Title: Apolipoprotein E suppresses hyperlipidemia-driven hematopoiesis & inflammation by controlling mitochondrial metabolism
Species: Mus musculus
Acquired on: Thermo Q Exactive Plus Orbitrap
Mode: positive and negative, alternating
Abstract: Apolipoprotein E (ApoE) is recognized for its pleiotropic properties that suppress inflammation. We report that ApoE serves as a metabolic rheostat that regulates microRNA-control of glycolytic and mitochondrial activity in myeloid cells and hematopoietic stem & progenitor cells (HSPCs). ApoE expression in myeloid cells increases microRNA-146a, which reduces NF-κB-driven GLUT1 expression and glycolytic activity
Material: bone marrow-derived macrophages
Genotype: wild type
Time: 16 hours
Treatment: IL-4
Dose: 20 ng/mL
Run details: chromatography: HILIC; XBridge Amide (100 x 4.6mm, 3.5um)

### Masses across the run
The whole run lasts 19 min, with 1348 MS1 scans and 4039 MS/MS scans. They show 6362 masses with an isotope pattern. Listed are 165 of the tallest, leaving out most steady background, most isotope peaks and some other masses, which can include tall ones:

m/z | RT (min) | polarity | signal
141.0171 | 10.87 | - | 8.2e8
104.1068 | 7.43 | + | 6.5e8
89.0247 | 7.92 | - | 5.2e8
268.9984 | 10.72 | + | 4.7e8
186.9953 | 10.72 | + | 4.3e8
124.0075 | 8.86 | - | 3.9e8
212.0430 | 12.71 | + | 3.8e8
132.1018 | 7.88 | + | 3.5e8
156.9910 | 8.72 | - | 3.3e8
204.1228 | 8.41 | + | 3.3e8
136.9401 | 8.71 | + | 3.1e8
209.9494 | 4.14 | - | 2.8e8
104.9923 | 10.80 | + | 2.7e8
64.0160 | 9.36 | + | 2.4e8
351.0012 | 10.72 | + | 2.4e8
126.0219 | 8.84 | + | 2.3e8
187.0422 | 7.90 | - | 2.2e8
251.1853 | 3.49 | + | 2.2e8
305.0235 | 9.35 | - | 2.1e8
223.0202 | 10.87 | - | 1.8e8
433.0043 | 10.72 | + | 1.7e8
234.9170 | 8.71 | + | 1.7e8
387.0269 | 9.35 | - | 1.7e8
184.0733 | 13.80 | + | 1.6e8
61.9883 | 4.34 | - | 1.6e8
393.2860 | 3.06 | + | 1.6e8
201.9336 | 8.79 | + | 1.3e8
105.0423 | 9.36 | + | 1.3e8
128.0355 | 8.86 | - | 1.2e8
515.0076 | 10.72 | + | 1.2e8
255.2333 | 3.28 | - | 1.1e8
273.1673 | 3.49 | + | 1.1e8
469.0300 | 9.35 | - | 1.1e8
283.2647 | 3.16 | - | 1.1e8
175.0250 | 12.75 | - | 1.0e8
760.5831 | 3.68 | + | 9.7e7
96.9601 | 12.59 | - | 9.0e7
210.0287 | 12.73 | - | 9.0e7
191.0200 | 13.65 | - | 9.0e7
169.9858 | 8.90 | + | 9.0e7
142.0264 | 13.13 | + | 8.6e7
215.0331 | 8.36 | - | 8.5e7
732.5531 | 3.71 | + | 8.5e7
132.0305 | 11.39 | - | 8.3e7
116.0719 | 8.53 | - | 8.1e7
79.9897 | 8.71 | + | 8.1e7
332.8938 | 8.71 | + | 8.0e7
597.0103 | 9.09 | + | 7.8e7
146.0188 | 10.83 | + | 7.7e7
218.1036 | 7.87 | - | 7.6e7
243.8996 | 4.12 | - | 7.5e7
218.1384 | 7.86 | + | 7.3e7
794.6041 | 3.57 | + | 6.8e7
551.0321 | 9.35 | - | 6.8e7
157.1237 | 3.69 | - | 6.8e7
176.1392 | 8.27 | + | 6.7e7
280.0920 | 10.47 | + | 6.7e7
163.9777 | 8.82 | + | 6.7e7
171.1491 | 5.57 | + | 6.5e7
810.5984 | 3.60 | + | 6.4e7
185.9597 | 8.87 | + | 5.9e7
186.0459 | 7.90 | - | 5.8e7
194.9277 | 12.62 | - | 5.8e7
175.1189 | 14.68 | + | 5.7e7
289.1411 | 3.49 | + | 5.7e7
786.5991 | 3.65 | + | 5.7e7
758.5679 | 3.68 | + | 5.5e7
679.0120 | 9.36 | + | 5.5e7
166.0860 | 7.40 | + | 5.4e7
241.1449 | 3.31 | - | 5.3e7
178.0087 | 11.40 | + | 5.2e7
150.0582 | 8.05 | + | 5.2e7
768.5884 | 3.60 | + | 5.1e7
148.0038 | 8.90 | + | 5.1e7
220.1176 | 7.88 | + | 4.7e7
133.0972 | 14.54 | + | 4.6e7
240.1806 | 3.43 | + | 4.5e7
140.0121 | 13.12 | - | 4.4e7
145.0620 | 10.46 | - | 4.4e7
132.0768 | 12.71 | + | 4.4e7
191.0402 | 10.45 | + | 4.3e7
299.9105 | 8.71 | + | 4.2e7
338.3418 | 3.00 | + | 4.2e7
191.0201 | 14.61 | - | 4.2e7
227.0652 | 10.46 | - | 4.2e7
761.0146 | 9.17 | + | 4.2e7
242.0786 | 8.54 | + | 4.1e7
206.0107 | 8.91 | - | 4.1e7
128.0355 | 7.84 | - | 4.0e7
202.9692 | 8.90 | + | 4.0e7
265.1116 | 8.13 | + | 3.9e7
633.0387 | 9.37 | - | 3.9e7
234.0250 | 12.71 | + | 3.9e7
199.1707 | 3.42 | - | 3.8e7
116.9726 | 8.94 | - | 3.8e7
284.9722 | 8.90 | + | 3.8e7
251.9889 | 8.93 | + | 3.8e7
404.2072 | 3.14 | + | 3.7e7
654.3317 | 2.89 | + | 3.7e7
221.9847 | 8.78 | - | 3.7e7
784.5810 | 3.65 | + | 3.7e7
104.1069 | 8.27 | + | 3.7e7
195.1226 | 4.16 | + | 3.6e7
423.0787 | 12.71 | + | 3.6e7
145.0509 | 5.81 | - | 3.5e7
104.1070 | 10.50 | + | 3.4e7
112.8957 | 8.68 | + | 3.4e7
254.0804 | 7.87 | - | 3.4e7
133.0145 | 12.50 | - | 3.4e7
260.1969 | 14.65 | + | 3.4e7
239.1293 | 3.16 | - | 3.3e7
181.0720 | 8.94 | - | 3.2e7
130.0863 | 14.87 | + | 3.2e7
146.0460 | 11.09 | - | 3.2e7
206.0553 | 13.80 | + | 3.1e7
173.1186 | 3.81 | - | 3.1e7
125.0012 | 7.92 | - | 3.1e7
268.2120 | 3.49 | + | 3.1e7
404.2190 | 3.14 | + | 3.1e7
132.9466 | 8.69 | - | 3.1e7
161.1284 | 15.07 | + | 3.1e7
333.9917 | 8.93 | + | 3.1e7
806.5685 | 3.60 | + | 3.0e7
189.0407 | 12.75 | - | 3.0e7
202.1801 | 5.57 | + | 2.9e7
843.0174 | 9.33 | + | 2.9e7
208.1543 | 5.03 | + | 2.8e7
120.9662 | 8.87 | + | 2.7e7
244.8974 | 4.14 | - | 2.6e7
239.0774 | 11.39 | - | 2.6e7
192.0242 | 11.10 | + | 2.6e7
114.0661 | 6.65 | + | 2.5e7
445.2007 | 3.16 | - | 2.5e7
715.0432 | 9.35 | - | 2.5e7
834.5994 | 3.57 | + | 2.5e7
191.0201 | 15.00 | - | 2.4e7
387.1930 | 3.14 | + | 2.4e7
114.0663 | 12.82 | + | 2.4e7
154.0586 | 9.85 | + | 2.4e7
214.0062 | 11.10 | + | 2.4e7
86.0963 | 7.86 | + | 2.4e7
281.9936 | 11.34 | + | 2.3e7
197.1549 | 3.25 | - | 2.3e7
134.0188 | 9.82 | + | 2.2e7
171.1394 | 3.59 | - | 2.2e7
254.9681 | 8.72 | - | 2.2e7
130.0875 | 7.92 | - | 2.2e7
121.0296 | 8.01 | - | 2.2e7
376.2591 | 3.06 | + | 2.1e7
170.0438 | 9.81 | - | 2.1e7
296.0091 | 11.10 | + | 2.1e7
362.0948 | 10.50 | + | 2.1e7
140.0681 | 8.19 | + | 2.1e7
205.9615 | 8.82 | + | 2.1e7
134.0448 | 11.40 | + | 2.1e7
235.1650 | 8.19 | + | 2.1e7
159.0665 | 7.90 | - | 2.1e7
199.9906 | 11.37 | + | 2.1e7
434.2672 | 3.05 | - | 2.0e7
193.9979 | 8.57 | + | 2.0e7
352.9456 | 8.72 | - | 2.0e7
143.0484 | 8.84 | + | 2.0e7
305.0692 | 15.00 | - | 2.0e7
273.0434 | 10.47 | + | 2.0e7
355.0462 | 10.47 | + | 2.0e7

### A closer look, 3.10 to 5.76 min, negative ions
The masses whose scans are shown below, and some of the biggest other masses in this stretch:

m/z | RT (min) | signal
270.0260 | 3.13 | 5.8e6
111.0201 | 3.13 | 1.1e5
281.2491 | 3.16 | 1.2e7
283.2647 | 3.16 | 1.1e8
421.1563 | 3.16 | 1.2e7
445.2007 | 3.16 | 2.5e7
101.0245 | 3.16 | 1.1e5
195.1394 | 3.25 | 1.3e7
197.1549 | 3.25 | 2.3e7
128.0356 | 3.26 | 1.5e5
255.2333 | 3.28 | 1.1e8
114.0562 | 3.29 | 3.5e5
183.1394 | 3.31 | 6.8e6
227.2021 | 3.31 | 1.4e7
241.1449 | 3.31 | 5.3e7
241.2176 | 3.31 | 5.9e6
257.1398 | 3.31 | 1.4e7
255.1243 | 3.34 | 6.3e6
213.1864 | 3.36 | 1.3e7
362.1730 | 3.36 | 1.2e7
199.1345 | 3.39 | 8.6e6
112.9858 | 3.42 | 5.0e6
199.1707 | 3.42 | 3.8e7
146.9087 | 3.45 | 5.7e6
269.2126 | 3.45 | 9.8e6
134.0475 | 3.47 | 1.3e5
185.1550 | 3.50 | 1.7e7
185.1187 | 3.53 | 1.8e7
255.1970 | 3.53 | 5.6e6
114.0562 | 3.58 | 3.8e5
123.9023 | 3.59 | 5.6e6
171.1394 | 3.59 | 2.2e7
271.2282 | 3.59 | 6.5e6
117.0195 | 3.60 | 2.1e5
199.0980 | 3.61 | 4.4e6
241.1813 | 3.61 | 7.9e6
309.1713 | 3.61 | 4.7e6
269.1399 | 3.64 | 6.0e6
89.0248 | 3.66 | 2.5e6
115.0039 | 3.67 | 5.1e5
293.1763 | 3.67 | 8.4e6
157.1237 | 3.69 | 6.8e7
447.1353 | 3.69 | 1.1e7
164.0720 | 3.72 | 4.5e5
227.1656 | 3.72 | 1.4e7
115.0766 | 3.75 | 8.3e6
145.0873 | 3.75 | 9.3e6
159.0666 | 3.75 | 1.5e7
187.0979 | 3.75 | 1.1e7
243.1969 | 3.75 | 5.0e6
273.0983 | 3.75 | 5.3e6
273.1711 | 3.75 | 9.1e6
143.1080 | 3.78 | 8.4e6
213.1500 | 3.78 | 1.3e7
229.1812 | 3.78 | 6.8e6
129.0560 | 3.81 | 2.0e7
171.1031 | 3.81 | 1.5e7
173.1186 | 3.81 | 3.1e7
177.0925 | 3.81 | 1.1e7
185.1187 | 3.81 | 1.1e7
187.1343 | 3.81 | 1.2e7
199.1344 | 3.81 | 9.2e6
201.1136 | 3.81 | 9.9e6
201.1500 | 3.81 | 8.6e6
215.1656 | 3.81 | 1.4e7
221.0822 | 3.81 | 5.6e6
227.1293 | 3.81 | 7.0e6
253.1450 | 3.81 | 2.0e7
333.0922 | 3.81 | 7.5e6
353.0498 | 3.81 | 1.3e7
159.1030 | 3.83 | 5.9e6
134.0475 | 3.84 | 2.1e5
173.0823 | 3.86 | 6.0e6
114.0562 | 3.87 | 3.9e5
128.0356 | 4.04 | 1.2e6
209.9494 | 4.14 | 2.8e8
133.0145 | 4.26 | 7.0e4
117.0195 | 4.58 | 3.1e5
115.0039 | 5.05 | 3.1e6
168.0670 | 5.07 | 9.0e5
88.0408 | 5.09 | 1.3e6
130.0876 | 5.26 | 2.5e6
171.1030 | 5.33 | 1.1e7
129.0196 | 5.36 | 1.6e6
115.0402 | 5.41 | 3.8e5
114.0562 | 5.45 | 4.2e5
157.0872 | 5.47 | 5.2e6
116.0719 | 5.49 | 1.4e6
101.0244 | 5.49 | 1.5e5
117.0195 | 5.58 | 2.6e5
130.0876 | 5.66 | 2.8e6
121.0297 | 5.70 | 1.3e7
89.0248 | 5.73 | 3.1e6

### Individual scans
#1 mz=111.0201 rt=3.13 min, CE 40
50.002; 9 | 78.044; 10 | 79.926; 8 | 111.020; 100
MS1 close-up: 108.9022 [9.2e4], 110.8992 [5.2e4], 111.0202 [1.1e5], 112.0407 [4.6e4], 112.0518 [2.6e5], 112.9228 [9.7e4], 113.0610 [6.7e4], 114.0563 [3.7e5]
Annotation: The ion is C4H3N2O2-.

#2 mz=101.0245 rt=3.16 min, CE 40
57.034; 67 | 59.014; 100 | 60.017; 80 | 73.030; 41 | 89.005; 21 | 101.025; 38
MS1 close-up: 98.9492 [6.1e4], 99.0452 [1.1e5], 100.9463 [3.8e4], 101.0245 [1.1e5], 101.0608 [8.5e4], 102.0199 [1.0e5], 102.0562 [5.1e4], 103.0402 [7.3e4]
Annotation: The ion is C4H5O3-.
Peak formulas, by exact mass:
57.034 = C3H5O-
59.014 = C2H3O2-
73.030 = C3H5O2-
101.025 = C4H5O3- precursor

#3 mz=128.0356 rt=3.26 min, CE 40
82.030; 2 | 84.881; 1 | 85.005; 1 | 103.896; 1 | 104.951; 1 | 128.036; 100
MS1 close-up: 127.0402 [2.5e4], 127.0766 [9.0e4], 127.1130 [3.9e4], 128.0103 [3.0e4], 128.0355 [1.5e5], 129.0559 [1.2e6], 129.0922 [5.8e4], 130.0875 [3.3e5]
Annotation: The ion is C5H6NO3-.

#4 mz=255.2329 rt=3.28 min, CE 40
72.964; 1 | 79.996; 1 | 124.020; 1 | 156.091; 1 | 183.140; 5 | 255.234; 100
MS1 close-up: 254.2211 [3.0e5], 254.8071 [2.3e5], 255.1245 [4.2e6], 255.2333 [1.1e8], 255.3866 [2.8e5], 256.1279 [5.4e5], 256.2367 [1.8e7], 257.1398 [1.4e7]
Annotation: The ion is C16H31O2-.
Peak formulas, by exact mass:
183.140 = C11H19O2-
255.234 = C16H31O2- precursor

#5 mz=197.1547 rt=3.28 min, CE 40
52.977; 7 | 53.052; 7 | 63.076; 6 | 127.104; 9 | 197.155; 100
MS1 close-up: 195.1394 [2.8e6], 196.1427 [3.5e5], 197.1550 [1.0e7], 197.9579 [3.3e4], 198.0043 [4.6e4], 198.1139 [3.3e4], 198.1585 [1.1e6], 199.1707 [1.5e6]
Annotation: The ion is C12H21O2-.

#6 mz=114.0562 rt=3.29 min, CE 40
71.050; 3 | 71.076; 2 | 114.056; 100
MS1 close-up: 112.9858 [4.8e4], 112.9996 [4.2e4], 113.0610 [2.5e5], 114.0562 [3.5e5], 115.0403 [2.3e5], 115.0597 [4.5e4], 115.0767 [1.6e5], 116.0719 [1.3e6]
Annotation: The ion is C5H8NO2-. This scan alone may not settle the call.
Peak formulas, by exact mass:
71.050 = C4H7O-
114.056 = C5H8NO2- precursor

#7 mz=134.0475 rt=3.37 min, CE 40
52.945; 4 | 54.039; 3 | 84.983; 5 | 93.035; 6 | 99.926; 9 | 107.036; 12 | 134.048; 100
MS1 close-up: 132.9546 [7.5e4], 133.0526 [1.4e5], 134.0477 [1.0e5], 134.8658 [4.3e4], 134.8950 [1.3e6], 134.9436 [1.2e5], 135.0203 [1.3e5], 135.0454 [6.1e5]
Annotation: The ion is C5H4N5-.

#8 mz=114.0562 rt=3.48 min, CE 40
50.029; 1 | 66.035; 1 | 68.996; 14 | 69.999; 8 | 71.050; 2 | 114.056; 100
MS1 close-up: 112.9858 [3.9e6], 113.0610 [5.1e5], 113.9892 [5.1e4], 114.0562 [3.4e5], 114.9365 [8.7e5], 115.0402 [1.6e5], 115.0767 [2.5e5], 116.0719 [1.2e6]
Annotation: The ion is C5H8NO2-.

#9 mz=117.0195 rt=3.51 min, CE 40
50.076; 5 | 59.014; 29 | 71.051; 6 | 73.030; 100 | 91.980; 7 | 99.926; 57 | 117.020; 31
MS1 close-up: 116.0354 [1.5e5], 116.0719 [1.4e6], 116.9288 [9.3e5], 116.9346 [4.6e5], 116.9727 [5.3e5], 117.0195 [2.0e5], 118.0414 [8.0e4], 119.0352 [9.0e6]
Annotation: The ion is C4H5O4-.
Peak formulas, by exact mass:
59.014 = C2H3O2-
73.030 = C3H5O2-
117.020 = C4H5O4- precursor

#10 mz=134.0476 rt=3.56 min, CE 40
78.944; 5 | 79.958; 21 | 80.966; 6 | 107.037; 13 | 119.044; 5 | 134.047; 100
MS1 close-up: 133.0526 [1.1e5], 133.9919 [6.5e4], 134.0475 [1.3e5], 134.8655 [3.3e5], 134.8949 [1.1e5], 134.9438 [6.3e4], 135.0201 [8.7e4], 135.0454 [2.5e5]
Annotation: The ion is C5H4N5-.

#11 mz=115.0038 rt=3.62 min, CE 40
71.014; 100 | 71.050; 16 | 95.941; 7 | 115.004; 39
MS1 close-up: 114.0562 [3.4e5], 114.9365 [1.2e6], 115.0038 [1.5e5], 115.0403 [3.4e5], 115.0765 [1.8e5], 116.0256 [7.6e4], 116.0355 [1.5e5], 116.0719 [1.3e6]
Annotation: The ion is C4H3O4-.
Peak formulas, by exact mass:
71.014 = C3H3O2-
115.004 = C4H3O4- precursor

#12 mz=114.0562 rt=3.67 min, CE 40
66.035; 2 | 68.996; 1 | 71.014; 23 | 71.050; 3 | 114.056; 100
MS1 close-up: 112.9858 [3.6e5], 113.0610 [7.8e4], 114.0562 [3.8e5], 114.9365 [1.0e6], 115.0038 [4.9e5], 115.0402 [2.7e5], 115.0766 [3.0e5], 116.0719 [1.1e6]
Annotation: Likely formula C5H9NO2 ([M-H]-, ion C5H8NO2-).
Peak formulas, by exact mass:
66.035 = C4H4N-
71.014 = C3H3O2-
71.050 = C4H7O-
114.056 = C5H8NO2- precursor
Candidates for C5H9NO2 [M-H]-, with the chance of each:
3-aminocyclobutane-1-carboxylic acid, NC1CC(C(=O)O)C1: 0.07
4-methylazetidine-2-carboxylic acid, CC1CC(C(=O)O)N1: 0.05
1-methylazetidine-2-carboxylic acid, CN1CCC1C(=O)O: 0.04
2-aminocyclobutane-1-carboxylic acid, NC1CCC1C(=O)O: 0.04
not listed: 0.80

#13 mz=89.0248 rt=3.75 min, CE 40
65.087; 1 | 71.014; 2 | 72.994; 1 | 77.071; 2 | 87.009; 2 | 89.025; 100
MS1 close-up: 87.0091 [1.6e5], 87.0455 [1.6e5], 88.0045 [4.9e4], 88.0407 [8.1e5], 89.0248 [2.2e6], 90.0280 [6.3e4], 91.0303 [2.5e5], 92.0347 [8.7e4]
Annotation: The ion is C3H5O3-. May be an in-source fragment.

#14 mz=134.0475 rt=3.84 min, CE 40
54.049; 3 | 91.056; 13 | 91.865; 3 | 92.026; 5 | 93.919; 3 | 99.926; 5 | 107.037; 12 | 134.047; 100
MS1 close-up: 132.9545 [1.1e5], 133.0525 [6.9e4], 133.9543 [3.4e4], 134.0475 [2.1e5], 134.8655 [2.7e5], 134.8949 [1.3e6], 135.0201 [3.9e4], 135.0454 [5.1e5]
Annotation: Tentative composition C5H4N5-. This scan alone may not settle the call.

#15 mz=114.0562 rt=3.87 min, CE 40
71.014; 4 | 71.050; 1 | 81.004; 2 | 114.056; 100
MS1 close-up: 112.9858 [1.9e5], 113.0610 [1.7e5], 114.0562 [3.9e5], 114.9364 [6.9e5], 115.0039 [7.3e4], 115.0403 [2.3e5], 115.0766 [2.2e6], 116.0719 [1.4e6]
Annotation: Likely formula C5H9NO2 ([M-H]-, ion C5H8NO2-).
Peak formulas, by exact mass:
71.014 = C3H3O2-
71.050 = C4H7O-
114.056 = C5H8NO2- precursor

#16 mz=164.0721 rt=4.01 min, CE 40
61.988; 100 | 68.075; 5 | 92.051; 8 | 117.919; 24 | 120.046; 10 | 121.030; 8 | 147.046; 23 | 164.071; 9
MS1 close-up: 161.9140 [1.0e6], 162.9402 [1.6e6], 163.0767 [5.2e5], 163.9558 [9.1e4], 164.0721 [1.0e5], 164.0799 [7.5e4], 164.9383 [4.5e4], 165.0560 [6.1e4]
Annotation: The ion is C9H10NO2-. Much of the strong signal is not assigned to this ion. The spectrum may be mixed.

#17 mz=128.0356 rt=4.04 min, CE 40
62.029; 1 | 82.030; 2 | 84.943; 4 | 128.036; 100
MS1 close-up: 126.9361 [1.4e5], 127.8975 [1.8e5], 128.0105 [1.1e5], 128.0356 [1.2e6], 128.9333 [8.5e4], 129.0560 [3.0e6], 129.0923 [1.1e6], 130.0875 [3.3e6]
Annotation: The ion is C5H6NO3-.

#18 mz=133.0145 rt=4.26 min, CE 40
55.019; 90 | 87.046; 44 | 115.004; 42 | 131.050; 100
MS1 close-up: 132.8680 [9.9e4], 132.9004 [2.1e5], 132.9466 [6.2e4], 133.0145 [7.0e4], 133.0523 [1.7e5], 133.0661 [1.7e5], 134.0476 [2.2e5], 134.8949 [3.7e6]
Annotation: The ion is C4H5O5-. The spectrum may be mixed.

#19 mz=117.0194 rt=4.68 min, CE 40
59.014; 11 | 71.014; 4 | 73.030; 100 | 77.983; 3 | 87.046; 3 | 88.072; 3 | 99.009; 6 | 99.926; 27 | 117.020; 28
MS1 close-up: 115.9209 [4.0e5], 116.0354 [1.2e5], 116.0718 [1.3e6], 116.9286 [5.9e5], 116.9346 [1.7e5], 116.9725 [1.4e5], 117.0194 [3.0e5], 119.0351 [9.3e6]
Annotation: The ion is C4H5O4-.
Peak formulas, by exact mass:
59.014 = C2H3O2-
73.030 = C3H5O2-
99.009 = C4H3O3-
117.020 = C4H5O4- precursor

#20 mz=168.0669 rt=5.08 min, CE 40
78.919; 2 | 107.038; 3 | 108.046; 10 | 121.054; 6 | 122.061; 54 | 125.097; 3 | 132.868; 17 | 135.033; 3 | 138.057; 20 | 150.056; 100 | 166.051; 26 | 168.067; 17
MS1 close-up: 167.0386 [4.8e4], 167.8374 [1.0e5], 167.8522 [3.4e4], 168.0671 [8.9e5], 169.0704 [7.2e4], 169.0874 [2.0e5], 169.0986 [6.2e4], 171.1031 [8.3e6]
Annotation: C8H11NO3, seen as [M-H]-. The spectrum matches pyridoxine, Cc1ncc(CO)c(CO)c1O (MSI level 2). (Organoheterocyclic compounds > Pyridines and derivatives).
Peak formulas, by exact mass:
108.046 = C6H6NO-
122.061 = C7H8NO-
138.057 = C7H8NO2-
150.056 = C8H8NO2-
168.067 = C8H10NO3- precursor

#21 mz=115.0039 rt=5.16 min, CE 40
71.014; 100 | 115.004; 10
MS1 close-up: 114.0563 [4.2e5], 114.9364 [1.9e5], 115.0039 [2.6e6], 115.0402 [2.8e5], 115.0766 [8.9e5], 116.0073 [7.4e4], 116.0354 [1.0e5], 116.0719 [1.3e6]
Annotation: The ion is C4H3O4-.
Peak formulas, by exact mass:
71.014 = C3H3O2-
115.004 = C4H3O4- precursor

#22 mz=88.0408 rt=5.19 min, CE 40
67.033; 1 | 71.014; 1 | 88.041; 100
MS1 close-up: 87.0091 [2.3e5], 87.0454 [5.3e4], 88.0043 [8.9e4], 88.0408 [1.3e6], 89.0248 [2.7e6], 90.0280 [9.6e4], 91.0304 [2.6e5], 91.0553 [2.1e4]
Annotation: The ion is C3H6NO2-.
Peak formulas, by exact mass:
71.014 = C3H3O2-
88.041 = C3H6NO2- precursor
Candidates for C3H7NO2 [M-H]-, with the chance of each:
Alanine, CC(N)C(=O)O: 0.10
Lactamide, CC(O)C(N)=O: 0.09
not listed: 0.81

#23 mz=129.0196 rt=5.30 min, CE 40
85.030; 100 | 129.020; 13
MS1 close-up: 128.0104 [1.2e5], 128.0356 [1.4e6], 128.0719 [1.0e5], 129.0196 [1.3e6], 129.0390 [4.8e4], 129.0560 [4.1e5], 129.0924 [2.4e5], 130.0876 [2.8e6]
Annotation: Likely formula C5H6O4 ([M-H]-, ion C5H5O4-).
Peak formulas, by exact mass:
85.030 = C4H5O2-
129.020 = C5H5O4- precursor
Candidates for C5H6O4 [M-H]-, with the chance of each:
Itaconic acid, C=C(CC(=O)O)C(=O)O: 0.34
2-(4-oxooxetan-2-yl)acetic acid, O=C(O)CC1CC(=O)O1: 0.03
not listed: 0.63

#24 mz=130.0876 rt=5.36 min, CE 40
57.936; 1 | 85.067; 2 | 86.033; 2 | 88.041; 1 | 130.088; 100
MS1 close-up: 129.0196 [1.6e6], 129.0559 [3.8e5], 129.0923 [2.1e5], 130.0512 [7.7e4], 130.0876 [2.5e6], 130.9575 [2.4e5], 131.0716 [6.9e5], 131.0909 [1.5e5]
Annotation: The ion is C6H12NO2-.
Peak formulas, by exact mass:
85.067 = C5H9O-
88.041 = C3H6NO2-
130.088 = C6H12NO2- precursor

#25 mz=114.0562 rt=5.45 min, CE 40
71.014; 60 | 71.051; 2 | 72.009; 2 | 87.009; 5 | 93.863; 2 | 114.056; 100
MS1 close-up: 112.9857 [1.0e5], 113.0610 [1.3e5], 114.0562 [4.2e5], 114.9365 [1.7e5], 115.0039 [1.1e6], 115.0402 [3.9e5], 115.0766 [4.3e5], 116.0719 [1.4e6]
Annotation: Likely formula C5H9NO2 ([M-H]-, ion C5H8NO2-).
Peak formulas, by exact mass:
71.014 = C3H3O2-
114.056 = C5H8NO2- precursor
Candidates for C5H9NO2 [M-H]-, with the chance of each:
3-aminocyclobutane-1-carboxylic acid, NC1CC(C(=O)O)C1: 0.12
4-methylazetidine-2-carboxylic acid, CC1CC(C(=O)O)N1: 0.05
1-methylazetidine-2-carboxylic acid, CN1CCC1C(=O)O: 0.04
2-aminocyclobutane-1-carboxylic acid, NC1CCC1C(=O)O: 0.04
not listed: 0.75

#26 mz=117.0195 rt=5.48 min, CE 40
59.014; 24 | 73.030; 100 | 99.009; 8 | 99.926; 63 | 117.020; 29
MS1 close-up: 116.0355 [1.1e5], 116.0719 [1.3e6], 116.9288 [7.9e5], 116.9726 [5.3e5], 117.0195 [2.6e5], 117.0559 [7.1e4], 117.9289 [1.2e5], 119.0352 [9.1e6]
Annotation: The ion is C4H5O4-.
Peak formulas, by exact mass:
59.014 = C2H3O2-
73.030 = C3H5O2-
99.009 = C4H3O3-
117.020 = C4H5O4- precursor

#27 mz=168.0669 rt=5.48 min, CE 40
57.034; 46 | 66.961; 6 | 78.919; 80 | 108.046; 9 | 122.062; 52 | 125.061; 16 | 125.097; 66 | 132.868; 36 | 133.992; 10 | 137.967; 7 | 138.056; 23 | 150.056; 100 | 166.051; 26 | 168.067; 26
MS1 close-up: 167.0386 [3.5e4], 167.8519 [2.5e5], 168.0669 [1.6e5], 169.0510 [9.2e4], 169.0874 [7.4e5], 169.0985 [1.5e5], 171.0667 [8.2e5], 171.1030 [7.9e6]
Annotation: The ion is C8H10NO3-.
Peak formulas, by exact mass:
57.034 = C3H5O-
108.046 = C6H6NO-
122.062 = C7H8NO-
125.061 = C7H9O2-
138.056 = C7H8NO2-
150.056 = C8H8NO2-
168.067 = C8H10NO3- precursor

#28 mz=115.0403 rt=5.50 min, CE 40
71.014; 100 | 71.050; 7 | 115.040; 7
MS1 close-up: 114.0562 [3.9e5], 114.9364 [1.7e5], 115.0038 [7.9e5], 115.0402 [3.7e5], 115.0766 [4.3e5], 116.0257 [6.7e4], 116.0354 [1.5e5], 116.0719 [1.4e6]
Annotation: The ion is C5H7O3-.
Peak formulas, by exact mass:
71.014 = C3H3O2-
71.050 = C4H7O-
115.040 = C5H7O3- precursor

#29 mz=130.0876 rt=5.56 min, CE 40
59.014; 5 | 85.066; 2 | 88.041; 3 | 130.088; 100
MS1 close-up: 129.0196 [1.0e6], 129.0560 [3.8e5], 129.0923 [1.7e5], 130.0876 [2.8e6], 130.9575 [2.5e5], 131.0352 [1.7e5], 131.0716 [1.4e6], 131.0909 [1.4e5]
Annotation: The ion is C6H12NO2-.
Peak formulas, by exact mass:
59.014 = C2H3O2-
85.066 = C5H9O-
88.041 = C3H6NO2-
130.088 = C6H12NO2- precursor

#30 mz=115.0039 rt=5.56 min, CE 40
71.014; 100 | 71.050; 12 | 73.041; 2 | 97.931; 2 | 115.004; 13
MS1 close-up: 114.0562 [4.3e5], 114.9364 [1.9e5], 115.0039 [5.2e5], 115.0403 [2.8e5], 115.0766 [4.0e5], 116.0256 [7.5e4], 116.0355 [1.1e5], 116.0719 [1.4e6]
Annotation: The ion is C4H3O4-.
Peak formulas, by exact mass:
71.014 = C3H3O2-
115.004 = C4H3O4- precursor

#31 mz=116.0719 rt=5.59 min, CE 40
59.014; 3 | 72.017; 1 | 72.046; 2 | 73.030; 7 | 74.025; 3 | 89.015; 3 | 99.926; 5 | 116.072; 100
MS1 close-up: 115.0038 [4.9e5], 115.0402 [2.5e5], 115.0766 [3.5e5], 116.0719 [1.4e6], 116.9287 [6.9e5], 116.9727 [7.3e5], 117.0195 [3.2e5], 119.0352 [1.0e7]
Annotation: The ion is C5H10NO2-. Class: Carboxylic acids and derivatives.
Peak formulas, by exact mass:
59.014 = C2H3O2-
72.046 = C3H6NO-
73.030 = C3H5O2-
74.025 = C2H4NO2-
116.072 = C5H10NO2- precursor

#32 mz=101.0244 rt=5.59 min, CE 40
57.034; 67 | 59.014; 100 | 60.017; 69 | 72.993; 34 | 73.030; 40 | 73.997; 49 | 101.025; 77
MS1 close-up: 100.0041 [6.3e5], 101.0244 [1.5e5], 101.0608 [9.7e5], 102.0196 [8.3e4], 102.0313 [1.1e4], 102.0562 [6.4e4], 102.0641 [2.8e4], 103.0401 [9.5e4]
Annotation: The ion is C4H5O3-.
Peak formulas, by exact mass:
57.034 = C3H5O-
59.014 = C2H3O2-
72.993 = C2HO3-
73.030 = C3H5O2-
101.025 = C4H5O3- precursor

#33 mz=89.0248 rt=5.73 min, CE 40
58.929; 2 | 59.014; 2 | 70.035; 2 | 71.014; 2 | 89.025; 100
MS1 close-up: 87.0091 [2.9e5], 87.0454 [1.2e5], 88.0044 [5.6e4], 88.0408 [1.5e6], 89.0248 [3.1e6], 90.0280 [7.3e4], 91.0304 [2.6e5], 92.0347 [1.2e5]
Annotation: Likely formula C3H6O3 ([M-H]-, ion C3H5O3-).
Peak formulas, by exact mass:
59.014 = C2H3O2-
71.014 = C3H3O2-
89.025 = C3H5O3- precursor
Candidates for C3H6O3 [M-H]-, with the chance of each:
Glyceraldehyde, O=CC(O)CO: 0.40
3-(hydroxymethyl)oxiran-2-ol, OCC1OC1O: 0.05
2-(hydroxymethyl)oxiran-2-ol, OCC1(O)CO1: 0.04
not listed: 0.51

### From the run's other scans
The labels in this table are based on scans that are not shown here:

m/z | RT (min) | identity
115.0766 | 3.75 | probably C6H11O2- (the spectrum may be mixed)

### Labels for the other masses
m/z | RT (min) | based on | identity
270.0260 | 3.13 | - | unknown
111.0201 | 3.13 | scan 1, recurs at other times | probably C4H3N2O2- (perhaps background, or a peak's tail)
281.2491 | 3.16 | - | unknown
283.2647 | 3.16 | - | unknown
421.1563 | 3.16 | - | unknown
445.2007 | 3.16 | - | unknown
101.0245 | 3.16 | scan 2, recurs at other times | C4H5O3- (perhaps background, or a peak's tail)
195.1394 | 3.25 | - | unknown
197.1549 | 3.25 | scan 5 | probably C12H21O2-
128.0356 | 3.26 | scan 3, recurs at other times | probably C5H6NO3- (perhaps background, or a peak's tail)
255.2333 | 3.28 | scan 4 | C16H31O2-
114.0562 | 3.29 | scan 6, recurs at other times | probably C5H8NO2- (perhaps background, or a peak's tail)
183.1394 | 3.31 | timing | probably an in-source fragment of the molecule that gives 255.2333 (C16H31O2-)
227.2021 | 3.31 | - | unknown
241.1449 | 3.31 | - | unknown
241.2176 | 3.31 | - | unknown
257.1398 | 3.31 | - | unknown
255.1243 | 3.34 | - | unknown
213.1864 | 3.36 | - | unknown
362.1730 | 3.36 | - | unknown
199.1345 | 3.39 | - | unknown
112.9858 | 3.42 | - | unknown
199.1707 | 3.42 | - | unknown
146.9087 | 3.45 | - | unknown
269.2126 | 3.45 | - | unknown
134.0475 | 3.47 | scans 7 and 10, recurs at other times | probably C5H4N5- (perhaps background, or a peak's tail)
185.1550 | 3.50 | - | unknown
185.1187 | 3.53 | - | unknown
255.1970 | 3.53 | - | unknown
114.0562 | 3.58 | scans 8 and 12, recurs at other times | probably C5H9NO2 [M-H]- (perhaps background, or a peak's tail)
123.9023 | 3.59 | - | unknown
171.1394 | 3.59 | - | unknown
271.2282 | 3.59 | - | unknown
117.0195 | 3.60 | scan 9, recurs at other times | C4H5O4- (perhaps background, or a peak's tail)
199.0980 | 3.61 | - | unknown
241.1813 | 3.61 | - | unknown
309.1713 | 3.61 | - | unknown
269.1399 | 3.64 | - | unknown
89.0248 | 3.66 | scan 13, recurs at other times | probably C3H5O3- (perhaps background, or a peak's tail)
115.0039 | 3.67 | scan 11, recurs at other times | C4H3O4- (perhaps background, or a peak's tail)
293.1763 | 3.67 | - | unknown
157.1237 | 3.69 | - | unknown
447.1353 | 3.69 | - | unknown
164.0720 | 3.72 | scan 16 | probably C9H10NO2- (the spectrum may be mixed)
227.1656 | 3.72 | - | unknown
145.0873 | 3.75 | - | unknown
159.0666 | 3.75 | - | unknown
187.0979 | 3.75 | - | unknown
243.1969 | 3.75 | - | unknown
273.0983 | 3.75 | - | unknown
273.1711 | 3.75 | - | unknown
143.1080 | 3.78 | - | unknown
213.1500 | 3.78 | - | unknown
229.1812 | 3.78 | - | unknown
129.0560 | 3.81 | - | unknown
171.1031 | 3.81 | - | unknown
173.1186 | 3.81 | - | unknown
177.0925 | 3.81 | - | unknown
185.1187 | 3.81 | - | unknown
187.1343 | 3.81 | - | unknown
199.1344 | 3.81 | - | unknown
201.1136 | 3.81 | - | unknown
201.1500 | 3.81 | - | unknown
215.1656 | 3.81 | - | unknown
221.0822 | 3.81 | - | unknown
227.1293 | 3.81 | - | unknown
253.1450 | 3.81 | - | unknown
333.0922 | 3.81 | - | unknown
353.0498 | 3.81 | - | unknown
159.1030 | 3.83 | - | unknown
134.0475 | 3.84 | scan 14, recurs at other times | tentatively C5H4N5- (perhaps background, or a peak's tail)
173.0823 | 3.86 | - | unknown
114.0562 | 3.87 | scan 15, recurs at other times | probably C5H9NO2 [M-H]- (perhaps background, or a peak's tail)
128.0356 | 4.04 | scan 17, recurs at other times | probably C5H6NO3- (perhaps background, or a peak's tail)
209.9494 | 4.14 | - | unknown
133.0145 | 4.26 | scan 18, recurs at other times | probably C4H5O5- (the spectrum may be mixed) (perhaps background, or a peak's tail)
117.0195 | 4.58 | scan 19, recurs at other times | C4H5O4- (perhaps background, or a peak's tail)
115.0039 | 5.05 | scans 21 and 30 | C4H3O4-
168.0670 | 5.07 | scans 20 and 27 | putatively pyridoxine, C8H11NO3 [M-H]-
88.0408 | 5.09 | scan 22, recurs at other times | C3H6NO2- (perhaps background, or a peak's tail)
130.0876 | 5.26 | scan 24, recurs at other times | C6H12NO2- (perhaps background, or a peak's tail)
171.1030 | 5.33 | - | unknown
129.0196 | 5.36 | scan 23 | probably C5H6O4 [M-H]-
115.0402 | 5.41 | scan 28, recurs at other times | C5H7O3- (perhaps background, or a peak's tail)
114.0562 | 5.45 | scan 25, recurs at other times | probably C5H9NO2 [M-H]- (perhaps background, or a peak's tail)
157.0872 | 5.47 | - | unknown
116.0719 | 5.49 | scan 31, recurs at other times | C5H10NO2- (perhaps background, or a peak's tail)
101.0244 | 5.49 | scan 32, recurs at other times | C4H5O3- (perhaps background, or a peak's tail)
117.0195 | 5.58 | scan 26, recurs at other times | C4H5O4- (perhaps background, or a peak's tail)
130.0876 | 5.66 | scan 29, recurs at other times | C6H12NO2- (perhaps background, or a peak's tail)
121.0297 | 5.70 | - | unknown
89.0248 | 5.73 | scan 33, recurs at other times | probably C3H6O3 [M-H]- (perhaps background, or a peak's tail)